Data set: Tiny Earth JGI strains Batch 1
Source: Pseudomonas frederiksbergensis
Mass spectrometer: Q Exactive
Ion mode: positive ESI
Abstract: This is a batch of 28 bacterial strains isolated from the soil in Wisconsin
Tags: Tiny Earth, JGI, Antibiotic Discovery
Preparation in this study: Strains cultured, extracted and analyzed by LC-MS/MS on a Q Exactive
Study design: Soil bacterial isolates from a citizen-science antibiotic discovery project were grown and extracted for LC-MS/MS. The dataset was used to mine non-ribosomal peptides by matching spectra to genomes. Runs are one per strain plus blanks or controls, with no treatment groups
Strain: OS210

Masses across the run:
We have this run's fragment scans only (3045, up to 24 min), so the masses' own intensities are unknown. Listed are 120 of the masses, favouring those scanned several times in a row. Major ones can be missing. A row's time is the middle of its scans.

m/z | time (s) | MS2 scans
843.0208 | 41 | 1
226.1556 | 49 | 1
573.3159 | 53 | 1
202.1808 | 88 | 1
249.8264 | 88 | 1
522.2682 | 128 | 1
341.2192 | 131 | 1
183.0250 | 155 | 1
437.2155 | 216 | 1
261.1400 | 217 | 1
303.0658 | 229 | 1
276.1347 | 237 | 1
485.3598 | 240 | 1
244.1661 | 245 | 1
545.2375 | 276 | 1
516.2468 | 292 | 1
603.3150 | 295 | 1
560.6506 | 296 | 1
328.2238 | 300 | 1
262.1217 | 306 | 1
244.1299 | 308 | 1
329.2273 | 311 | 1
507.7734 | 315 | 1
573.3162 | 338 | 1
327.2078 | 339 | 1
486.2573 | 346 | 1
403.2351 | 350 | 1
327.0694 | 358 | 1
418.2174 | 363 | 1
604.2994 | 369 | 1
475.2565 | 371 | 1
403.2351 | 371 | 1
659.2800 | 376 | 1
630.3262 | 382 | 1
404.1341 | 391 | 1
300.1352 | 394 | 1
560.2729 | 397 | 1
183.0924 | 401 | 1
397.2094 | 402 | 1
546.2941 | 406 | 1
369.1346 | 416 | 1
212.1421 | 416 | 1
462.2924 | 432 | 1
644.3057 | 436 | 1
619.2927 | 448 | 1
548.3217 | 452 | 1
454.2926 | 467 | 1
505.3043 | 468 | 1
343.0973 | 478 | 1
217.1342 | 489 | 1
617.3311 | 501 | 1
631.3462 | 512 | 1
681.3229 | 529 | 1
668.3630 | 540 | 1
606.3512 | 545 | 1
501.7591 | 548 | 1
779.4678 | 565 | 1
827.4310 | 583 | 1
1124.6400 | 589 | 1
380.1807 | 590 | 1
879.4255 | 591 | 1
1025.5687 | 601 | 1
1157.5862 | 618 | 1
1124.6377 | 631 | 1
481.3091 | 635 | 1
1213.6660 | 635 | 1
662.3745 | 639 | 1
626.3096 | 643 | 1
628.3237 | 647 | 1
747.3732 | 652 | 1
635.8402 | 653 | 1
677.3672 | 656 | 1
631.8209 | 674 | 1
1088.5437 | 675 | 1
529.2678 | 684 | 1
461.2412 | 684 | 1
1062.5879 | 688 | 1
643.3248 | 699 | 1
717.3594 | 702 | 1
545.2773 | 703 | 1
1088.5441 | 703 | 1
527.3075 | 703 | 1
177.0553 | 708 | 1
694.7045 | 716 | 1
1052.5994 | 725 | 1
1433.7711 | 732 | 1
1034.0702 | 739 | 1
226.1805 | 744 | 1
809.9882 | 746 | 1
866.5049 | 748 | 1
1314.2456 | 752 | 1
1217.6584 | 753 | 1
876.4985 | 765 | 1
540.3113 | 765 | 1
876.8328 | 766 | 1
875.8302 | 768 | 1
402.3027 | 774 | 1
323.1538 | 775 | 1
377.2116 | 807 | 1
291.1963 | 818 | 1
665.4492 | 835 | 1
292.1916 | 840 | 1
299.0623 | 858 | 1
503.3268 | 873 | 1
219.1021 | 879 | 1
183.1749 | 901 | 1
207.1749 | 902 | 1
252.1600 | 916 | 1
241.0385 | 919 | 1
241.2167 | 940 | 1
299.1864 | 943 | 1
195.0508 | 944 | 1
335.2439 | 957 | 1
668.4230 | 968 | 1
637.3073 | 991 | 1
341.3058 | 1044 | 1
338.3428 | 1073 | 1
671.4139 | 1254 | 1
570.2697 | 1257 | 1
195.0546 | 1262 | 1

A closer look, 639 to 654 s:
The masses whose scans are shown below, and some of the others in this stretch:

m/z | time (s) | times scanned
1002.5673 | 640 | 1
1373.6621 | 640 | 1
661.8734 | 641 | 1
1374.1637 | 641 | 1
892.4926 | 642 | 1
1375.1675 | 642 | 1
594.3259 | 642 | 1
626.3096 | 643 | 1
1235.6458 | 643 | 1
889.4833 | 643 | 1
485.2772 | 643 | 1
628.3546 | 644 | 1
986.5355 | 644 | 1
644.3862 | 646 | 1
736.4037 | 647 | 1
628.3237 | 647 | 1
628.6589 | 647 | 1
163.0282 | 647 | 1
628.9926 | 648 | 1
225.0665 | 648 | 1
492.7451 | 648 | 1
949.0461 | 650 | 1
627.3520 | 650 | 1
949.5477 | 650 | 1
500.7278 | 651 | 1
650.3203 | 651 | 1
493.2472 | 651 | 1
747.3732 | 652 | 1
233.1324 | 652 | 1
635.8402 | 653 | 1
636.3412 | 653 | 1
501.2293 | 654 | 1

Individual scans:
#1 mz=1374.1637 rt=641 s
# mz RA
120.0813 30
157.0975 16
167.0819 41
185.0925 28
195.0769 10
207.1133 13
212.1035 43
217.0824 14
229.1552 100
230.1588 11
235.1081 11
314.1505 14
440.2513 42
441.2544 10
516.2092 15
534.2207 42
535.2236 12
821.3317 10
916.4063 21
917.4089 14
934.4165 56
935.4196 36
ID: Small ions: 167.0819 C8H11N2O2+, 157.0975 C7H13N2O2+, 120.0813 C8H10N+.

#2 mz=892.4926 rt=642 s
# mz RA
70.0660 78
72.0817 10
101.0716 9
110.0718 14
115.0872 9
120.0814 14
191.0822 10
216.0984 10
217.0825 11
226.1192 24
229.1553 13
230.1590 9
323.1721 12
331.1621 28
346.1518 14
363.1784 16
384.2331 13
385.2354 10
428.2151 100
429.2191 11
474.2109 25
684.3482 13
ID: Small ions: 120.0814 C8H10N+, 115.0872 C5H11N2O+, 110.0718 C5H8N3+, 101.0716 C4H9N2O+.

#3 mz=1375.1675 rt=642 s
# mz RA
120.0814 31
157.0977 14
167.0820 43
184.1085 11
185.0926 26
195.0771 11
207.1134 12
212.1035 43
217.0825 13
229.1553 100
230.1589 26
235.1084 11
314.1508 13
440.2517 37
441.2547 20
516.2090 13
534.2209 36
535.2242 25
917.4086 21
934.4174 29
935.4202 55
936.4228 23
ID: Small ions: 167.0820 C8H11N2O2+, 157.0977 C7H13N2O2+, 120.0814 C8H10N+.

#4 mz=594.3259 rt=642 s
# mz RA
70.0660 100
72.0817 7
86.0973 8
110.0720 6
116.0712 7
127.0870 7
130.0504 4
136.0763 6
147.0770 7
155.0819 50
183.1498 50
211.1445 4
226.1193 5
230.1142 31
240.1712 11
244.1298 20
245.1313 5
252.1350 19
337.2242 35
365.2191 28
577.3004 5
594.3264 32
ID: [M+H]+ of C27H43N7O8; a weak lead is CCC(C)C(NC(=O)C1CCCN1C(=O)CNC(=O)C1CCCN1)C(=O)N1CCCC1C(=O)NC(CC(N)=O)C(=O)O or something close to it. (p = 0.52).
Peaks:
- 594.3264 C27H44N7O8+ (precursor)
- 577.3004 C27H41N6O8+ loss of NH3
- 252.1350 C12H18N3O3+
- 244.1298 C10H18N3O4+
- 240.1712 C12H22N3O2+
- 230.1142 C9H16N3O4+
- 226.1193 C10H16N3O3+
- 211.1445 C11H19N2O2+
- 183.1498 C10H19N2O+
- 155.0819 C7H11N2O2+
- 147.0770 C5H11N2O3+
- 136.0763 C8H10NO+
- 130.0504 C5H8NO3+
- 127.0870 C6H11N2O+
- 116.0712 C5H10NO2+
- 110.0720 C5H8N3+
- 86.0973 C5H12N+
- 72.0817 C4H10N+
- 70.0660 C4H8N+
Ranked candidates for C27H43N7O8 [M+H]+:
- CCC(C)C(NC(=O)C1CCCN1C(=O)CNC(=O)C1CCCN1)C(=O)N1CCCC1C(=O)NC(CC(N)=O)C(=O)O 0.35
- something else 0.65

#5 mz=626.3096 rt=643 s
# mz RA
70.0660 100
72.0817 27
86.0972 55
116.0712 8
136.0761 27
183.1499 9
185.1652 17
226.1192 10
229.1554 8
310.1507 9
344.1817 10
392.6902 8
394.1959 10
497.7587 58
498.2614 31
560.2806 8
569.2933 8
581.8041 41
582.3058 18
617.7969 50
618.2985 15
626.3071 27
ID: Small ions: 136.0761 C8H10NO+, 116.0712 C5H10NO2+, 86.0972 C5H12N+.

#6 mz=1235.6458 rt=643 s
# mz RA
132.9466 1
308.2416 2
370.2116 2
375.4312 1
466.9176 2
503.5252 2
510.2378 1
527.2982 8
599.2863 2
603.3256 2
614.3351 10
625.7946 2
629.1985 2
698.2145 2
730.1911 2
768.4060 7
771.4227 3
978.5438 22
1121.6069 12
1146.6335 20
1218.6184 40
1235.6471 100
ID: [M+Na]+ of C61H88N12O14; a weak lead is CCC(C)C(NC(=O)C1CCCN1C(=O)CNC(=O)C1CCCN1C(=O)C(Cc1ccccc1)NC(=O)C1CCCN1C(=O)C(Cc1ccc(O)cc1)NC(=O)C(NC(=O)C(N)CC(C)C)C(C)C)C(=O)N1CCCC1C(=O)NC(CC(N)=O)C(=O)O or something close to it. Another ion of the same compound would help confirm this. (p = 0.51).
Peaks:
- 1235.6471 C61H88N12NaO14+ (precursor)
- 1218.6184 C61H85N11NaO14+ loss of NH3
- 503.5252 C25H63N10+
- 308.2416 C11H30N7O3+

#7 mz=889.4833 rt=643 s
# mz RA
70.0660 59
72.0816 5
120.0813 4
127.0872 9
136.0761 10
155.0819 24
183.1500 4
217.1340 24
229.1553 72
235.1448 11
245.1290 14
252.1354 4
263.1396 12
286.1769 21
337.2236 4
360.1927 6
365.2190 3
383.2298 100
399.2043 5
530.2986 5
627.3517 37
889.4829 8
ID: [M+H]+ of C46H64N8O10; a weak lead is CCC(C)C(NC(=O)C1CCCN1C(=O)CNC(=O)C1CCCN1C(=O)C(Cc1ccccc1)NC(=O)C1CCCN1C(=O)C(Cc1ccc(O)cc1)NC(=O)C(N)C(C)C)C(=O)O or something close to it. (p = 0.52). Class: Carboxylic acids and derivatives.
Peaks:
- 889.4829 C46H65N8O10+ (precursor)
- 627.3517 C32H47N6O7+
- 360.1927 C19H26N3O4+
- 286.1769 C13H24N3O4+
- 263.1396 C14H19N2O3+
- 245.1290 C14H17N2O2+
- 235.1448 C13H19N2O2+
- 229.1553 C11H21N2O3+
- 217.1340 C13H17N2O+
- 183.1500 C10H19N2O+
- 155.0819 C7H11N2O2+
- 136.0761 C8H10NO+
- 127.0872 C6H11N2O+
- 120.0813 C8H10N+
- 72.0816 C4H10N+
- 70.0660 C4H8N+
Ranked candidates for C46H64N8O10 [M+H]+:
- CCC(C)C(NC(=O)C1CCCN1C(=O)CNC(=O)C1CCCN1C(=O)C(Cc1ccccc1)NC(=O)C1CCCN1C(=O)C(Cc1ccc(O)cc1)NC(=O)C(N)C(C)C)C(=O)O 0.23
- CCC(C)C(NC(=O)C1CCCN1C(=O)CNC(=O)C1CCCN1C(=O)C(Cc1ccccc1)NC(=O)C1CCCN1C(=O)C(NC(=O)C(N)Cc1ccc(O)cc1)C(C)C)C(=O)O (in silico) 0.03
- something else 0.74

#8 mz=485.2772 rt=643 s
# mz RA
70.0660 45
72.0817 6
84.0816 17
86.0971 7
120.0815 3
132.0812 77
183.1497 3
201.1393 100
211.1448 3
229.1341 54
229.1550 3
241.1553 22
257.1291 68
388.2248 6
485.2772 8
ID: C26H37N4O5+; most likely C26H36N4O5 as [M+H]+. No structure assigned. (p = 0.85). Class: Carboxylic acids and derivatives.
Peaks:
- 485.2772 C26H37N4O5+ (precursor)
- 388.2248 C21H30N3O4+ loss of C5H7NO
- 257.1291 C15H17N2O2+
- 241.1553 C12H21N2O3+
- 229.1341 C14H17N2O+
- 201.1393 C13H17N2+
- 132.0812 C9H10N+
- 86.0971 C5H12N+
- 84.0816 C5H10N+
- 72.0817 C4H10N+
- 70.0660 C4H8N+

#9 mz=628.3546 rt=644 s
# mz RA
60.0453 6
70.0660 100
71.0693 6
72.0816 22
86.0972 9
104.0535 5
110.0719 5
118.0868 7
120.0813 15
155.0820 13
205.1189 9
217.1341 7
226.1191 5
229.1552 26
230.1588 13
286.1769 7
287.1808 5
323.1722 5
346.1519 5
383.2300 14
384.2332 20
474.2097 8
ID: Small ions: 155.0820 C7H11N2O2+, 120.0813 C8H10N+, 118.0868 C5H12NO2+, 110.0719 C5H8N3+, 86.0972 C5H12N+.

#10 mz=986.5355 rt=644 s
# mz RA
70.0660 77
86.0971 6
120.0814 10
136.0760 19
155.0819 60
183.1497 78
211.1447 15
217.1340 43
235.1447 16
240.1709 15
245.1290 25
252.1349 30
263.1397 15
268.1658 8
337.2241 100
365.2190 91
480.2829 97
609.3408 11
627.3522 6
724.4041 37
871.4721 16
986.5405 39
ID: [M+H]+ of C51H71N9O11; a weak lead is CCC(C)C(NC(=O)C1CCCN1C(=O)CNC(=O)C1CCCN1C(=O)C(Cc1ccccc1)NC(=O)C1CCCN1C(=O)C(Cc1ccc(O)cc1)NC(=O)C(N)C(C)C)C(=O)N1CCCC1C(=O)O or something close to it. (p = 0.51).
Peaks:
- 986.5405 C51H72N9O11+ (precursor)
- 871.4721 C46H63N8O9+
- 268.1658 C13H22N3O3+
- 263.1397 C14H19N2O3+
- 252.1349 C12H18N3O3+
- 245.1290 C14H17N2O2+
- 240.1709 C12H22N3O2+
- 235.1447 C13H19N2O2+
- 217.1340 C13H17N2O+
- 211.1447 C11H19N2O2+
- 183.1497 C10H19N2O+
- 155.0819 C7H11N2O2+
- 136.0760 C8H10NO+
- 120.0814 C8H10N+
- 86.0971 C5H12N+
- 70.0660 C4H8N+
Ranked candidates for C51H71N9O11 [M+H]+:
- CCC(C)C(NC(=O)C1CCCN1C(=O)CNC(=O)C1CCCN1C(=O)C(Cc1ccccc1)NC(=O)C1CCCN1C(=O)C(Cc1ccc(O)cc1)NC(=O)C(N)C(C)C)C(=O)N1CCCC1C(=O)O 0.35
- something else 0.65

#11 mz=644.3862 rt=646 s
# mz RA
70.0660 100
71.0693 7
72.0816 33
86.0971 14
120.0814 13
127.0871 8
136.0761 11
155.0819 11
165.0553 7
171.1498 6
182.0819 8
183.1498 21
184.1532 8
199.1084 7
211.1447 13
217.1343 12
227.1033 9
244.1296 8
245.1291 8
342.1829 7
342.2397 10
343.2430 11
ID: Best ion formula, uncertain: C33H51N6O7+. The selected precursor is its M+1 isotope peak. (p = 0.65)

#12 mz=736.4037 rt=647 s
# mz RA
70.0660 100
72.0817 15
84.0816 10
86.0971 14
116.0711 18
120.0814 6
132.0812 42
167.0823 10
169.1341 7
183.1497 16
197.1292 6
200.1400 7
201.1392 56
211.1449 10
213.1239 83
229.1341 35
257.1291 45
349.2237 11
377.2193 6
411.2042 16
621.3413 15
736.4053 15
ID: Best ion formula, uncertain: C38H54N7O8+. (p = 0.56).
Peaks:
- 736.4053 C38H54N7O8+ (precursor)
- 621.3413 C33H45N6O6+
- 411.2042 C22H27N4O4+
- 257.1291 C15H17N2O2+
- 229.1341 C14H17N2O+
- 213.1239 C10H17N2O3+
- 211.1449 C11H19N2O2+
- 201.1392 C13H17N2+
- 200.1400 C9H18N3O2+
- 197.1292 C10H17N2O2+
- 183.1497 C10H19N2O+
- 169.1341 C9H17N2O+
- 167.0823 C8H11N2O2+
- 132.0812 C9H10N+
- 120.0814 C8H10N+
- 116.0711 C5H10NO2+
- 86.0971 C5H12N+
- 84.0816 C5H10N+
- 72.0817 C4H10N+
- 70.0660 C4H8N+

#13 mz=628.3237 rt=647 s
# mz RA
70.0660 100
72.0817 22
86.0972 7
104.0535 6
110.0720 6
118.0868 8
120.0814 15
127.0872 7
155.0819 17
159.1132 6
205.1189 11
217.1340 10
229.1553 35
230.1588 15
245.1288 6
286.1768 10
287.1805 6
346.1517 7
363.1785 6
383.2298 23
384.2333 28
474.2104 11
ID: Small ions: 159.1132 C7H15N2O2+, 155.0819 C7H11N2O2+, 127.0872 C6H11N2O+, 120.0814 C8H10N+, 118.0868 C5H12NO2+, 110.0720 C5H8N3+, 86.0972 C5H12N+.

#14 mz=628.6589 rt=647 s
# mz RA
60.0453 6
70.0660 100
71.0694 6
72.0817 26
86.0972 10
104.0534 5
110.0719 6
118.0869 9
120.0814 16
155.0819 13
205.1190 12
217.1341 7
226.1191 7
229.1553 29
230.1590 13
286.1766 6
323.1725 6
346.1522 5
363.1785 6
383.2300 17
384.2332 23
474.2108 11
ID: Small ions: 155.0819 C7H11N2O2+, 120.0814 C8H10N+, 118.0869 C5H12NO2+, 110.0719 C5H8N3+, 86.0972 C5H12N+.

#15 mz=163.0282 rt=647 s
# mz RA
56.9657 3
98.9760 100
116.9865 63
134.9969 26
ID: Likely inorganic or metal-containing ion. (p = 0.80)

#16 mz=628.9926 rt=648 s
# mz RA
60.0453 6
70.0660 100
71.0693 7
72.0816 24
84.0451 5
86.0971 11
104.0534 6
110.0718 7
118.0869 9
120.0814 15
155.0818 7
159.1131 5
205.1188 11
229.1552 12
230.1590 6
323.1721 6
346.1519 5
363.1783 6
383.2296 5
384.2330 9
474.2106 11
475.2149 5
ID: Small ions: 159.1131 C7H15N2O2+, 155.0818 C7H11N2O2+, 120.0814 C8H10N+, 118.0869 C5H12NO2+, 110.0718 C5H8N3+, 86.0971 C5H12N+.

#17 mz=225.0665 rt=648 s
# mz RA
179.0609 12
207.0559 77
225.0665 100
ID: Likely phenazine-1-carboxylic acid, O=C(O)c1cccc2nc3ccccc3nc12 or a close isomer (C13H8N2O2, [M+H]+). (p = 0.88). Class: Diazanaphthalenes.
Peaks:
- 225.0665 C13H9N2O2+ (precursor)
- 207.0559 C13H7N2O+ loss of H2O
- 179.0609 C12H7N2+ loss of CH2O2
Ranked candidates for C13H8N2O2 [M+H]+:
- phenazine-1-carboxylic acid, O=C(O)c1cccc2nc3ccccc3nc12 0.48
- something else 0.52

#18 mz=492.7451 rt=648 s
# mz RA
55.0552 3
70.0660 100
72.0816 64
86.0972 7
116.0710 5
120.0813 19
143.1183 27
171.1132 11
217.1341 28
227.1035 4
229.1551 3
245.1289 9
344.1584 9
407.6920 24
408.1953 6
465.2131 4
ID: Small ions: 171.1132 C8H15N2O2+, 143.1183 C7H15N2O+, 120.0813 C8H10N+, 116.0710 C5H10NO2+, 86.0972 C5H12N+.

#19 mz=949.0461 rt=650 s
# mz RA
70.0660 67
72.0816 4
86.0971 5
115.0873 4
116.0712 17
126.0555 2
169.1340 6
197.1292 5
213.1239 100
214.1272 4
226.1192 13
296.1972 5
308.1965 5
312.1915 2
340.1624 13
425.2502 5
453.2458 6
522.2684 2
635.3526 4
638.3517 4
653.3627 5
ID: Small ions: 169.1340 C9H17N2O+, 116.0712 C5H10NO2+.

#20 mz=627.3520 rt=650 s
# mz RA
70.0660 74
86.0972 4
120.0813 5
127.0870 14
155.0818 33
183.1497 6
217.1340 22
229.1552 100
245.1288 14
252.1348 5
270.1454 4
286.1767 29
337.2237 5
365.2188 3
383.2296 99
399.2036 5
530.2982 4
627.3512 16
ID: [M+H]+ of C32H46N6O7; a weak lead is Isoleucine, L-prolyl-phenylalanyl-prolylglycyl-prolyl-, CCC(C)C(NC(=O)C1CCCN1C(=O)CNC(=O)C1CCCN1C(=O)C(Cc1ccccc1)NC(=O)C1CCCN1)C(=O)O or something close to it. (p = 0.53). Class: Polypeptides.
Peaks:
- 627.3512 C32H47N6O7+ (precursor)
- 530.2982 C27H40N5O6+ loss of C5H7NO
- 399.2036 C21H27N4O4+
- 383.2296 C18H31N4O5+
- 286.1767 C13H24N3O4+
- 270.1454 C12H20N3O4+
- 252.1348 C12H18N3O3+
- 245.1288 C14H17N2O2+
- 229.1552 C11H21N2O3+
- 217.1340 C13H17N2O+
- 183.1497 C10H19N2O+
- 155.0818 C7H11N2O2+
- 127.0870 C6H11N2O+
- 120.0813 C8H10N+
- 70.0660 C4H8N+
Ranked candidates for C32H46N6O7 [M+H]+:
- Isoleucine, L-prolyl-phenylalanyl-prolylglycyl-prolyl-, CCC(C)C(NC(=O)C1CCCN1C(=O)CNC(=O)C1CCCN1C(=O)C(Cc1ccccc1)NC(=O)C1CCCN1)C(=O)O 0.41
- CC(C)CC(NC(=O)C1CCCN1C(=O)CNC(=O)C1CCCN1C(=O)C(Cc1ccccc1)NC(=O)C1CCCN1)C(=O)O (in silico) 0.03
- something else 0.56

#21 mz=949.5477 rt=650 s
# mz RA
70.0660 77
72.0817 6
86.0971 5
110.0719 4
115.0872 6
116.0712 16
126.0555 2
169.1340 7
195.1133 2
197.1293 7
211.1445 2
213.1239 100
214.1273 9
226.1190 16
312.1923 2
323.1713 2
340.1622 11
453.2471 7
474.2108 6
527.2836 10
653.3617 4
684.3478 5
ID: Small ions: 169.1340 C9H17N2O+, 116.0712 C5H10NO2+, 115.0872 C5H11N2O+.

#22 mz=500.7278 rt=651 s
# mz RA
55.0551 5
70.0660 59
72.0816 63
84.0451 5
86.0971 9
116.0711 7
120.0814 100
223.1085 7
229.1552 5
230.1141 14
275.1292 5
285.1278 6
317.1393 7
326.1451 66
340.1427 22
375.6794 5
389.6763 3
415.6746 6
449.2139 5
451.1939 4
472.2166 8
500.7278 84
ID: Small ions: 120.0814 C8H10N+, 116.0711 C5H10NO2+, 86.0971 C5H12N+, 84.0451 C4H6NO+.

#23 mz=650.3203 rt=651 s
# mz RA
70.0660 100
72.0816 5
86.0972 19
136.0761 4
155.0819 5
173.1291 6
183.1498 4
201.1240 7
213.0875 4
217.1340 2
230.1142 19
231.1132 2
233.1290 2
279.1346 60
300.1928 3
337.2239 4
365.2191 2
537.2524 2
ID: Small ions: 173.1291 C8H17N2O2+, 86.0972 C5H12N+.

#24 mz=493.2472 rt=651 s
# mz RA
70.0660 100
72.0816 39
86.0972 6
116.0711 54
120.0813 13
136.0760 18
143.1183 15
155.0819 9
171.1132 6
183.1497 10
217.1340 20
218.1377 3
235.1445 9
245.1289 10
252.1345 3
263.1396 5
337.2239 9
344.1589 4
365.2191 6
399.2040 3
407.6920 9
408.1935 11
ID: Small ions: 171.1132 C8H15N2O2+, 155.0819 C7H11N2O2+, 143.1183 C7H15N2O+, 136.0760 C8H10NO+, 120.0813 C8H10N+, 116.0711 C5H10NO2+, 86.0972 C5H12N+.

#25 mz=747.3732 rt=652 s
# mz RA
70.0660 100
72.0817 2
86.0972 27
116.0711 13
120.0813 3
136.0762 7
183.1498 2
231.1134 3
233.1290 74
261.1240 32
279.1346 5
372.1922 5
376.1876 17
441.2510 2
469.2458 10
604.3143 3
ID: C39H51N6O9+; most likely C39H50N6O9 as [M+H]+. No structure assigned. (p = 0.98). Class: Polypeptides.
Peaks:
- 376.1876 C19H26N3O5+
- 372.1922 C20H26N3O4+
- 279.1346 C14H19N2O4+
- 261.1240 C14H17N2O3+
- 233.1290 C13H17N2O2+
- 136.0762 C8H10NO+
- 116.0711 C5H10NO2+
- 86.0972 C5H12N+
- 70.0660 C4H8N+
Ranked candidates for C39H50N6O9 [M+H]+:
- CC(C)CC(NC(=O)C(Cc1ccccc1)NC(=O)C1CCC(=O)N1)C(=O)N1CCCC1C(=O)NC(Cc1ccc(O)cc1)C(=O)N1CCCC1C(=O)O (in silico) 0.10
- something else 0.90

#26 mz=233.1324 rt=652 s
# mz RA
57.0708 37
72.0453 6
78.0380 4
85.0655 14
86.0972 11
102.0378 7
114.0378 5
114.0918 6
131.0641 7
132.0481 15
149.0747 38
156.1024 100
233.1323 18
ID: C10H21N2O2S+; most likely C10H20N2O2S as [M+H]+. No structure assigned. (p = 0.99). Class: Carboxylic acids and derivatives.
Peaks:
- 233.1323 C10H21N2O2S+ (precursor)
- 156.1024 C8H14NO2+ loss of C2H7NS
- 149.0747 C5H13N2OS+ loss of C5H8O
- 132.0481 C5H10NOS+
- 131.0641 C5H11N2S+
- 114.0918 C6H12NO+
- 114.0378 C5H8NS+
- 102.0378 C4H8NS+
- 86.0972 C5H12N+
- 85.0655 C5H9O+
- 78.0380 C2H8NS+
- 72.0453 C3H6NO+
- 57.0708 C4H9+
Ranked candidates for C10H20N2O2S [M+H]+:
- CCC(C)C(=O)NCCC(=O)NCCS (in silico) 0.15
- something else 0.85

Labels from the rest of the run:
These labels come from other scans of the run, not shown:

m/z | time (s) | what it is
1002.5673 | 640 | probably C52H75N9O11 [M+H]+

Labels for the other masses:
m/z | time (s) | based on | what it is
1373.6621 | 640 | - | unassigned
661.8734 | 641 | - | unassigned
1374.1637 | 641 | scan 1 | unassigned
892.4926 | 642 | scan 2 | unassigned
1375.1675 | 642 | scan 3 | unassigned
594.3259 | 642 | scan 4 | tentatively CCC(C)C(NC(=O)C1CCCN1C(=O)CNC(=O)C1CCCN1)C(=O)N1CCCC1C(=O)NC(CC(N)=O)C(=O)O or an isomer, C27H43N7O8 [M+H]+
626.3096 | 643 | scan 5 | unassigned
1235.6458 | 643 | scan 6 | tentatively CCC(C)C(NC(=O)C1CCCN1C(=O)CNC(=O)C1CCCN1C(=O)C(Cc1ccccc1)NC(=O)C1CCCN1C(=O)C(Cc1ccc(O)cc1)NC(=O)C(NC(=O)C(N)CC(C)C)C(C)C)C(=O)N1CCCC1C(=O)NC(CC(N)=O)C(=O)O or an isomer, C61H88N12O14 [M+Na]+
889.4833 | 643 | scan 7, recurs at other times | tentatively CCC(C)C(NC(=O)C1CCCN1C(=O)CNC(=O)C1CCCN1C(=O)C(Cc1ccccc1)NC(=O)C1CCCN1C(=O)C(Cc1ccc(O)cc1)NC(=O)C(N)C(C)C)C(=O)O or an isomer, C46H64N8O10 [M+H]+ (perhaps background, or a peak's tail)
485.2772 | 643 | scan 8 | probably C26H36N4O5 [M+H]+
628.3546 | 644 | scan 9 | unassigned
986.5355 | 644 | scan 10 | tentatively CCC(C)C(NC(=O)C1CCCN1C(=O)CNC(=O)C1CCCN1C(=O)C(Cc1ccccc1)NC(=O)C1CCCN1C(=O)C(Cc1ccc(O)cc1)NC(=O)C(N)C(C)C)C(=O)N1CCCC1C(=O)O or an isomer, C51H71N9O11 [M+H]+
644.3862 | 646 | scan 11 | perhaps an isotope peak of C33H51N6O7+
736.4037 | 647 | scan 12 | tentatively C38H54N7O8+
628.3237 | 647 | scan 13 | unassigned
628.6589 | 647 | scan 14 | unassigned
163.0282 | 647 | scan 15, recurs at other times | probably an inorganic or metal-containing ion (perhaps background, or a peak's tail)
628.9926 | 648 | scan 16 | unassigned
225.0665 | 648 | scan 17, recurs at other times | likely phenazine-1-carboxylic acid or an isomer, C13H8N2O2 [M+H]+ (perhaps background, or a peak's tail)
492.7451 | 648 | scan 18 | unassigned
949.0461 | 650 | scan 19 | unassigned
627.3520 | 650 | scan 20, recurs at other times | tentatively Isoleucine, L-prolyl-phenylalanyl-prolylglycyl-prolyl- or an isomer, C32H46N6O7 [M+H]+ (perhaps background, or a peak's tail)
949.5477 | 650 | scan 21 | unassigned
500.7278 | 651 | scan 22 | unassigned
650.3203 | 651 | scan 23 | unassigned
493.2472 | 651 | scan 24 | unassigned
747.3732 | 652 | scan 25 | probably C39H50N6O9 [M+H]+
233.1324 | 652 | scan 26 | probably C10H20N2O2S [M+H]+
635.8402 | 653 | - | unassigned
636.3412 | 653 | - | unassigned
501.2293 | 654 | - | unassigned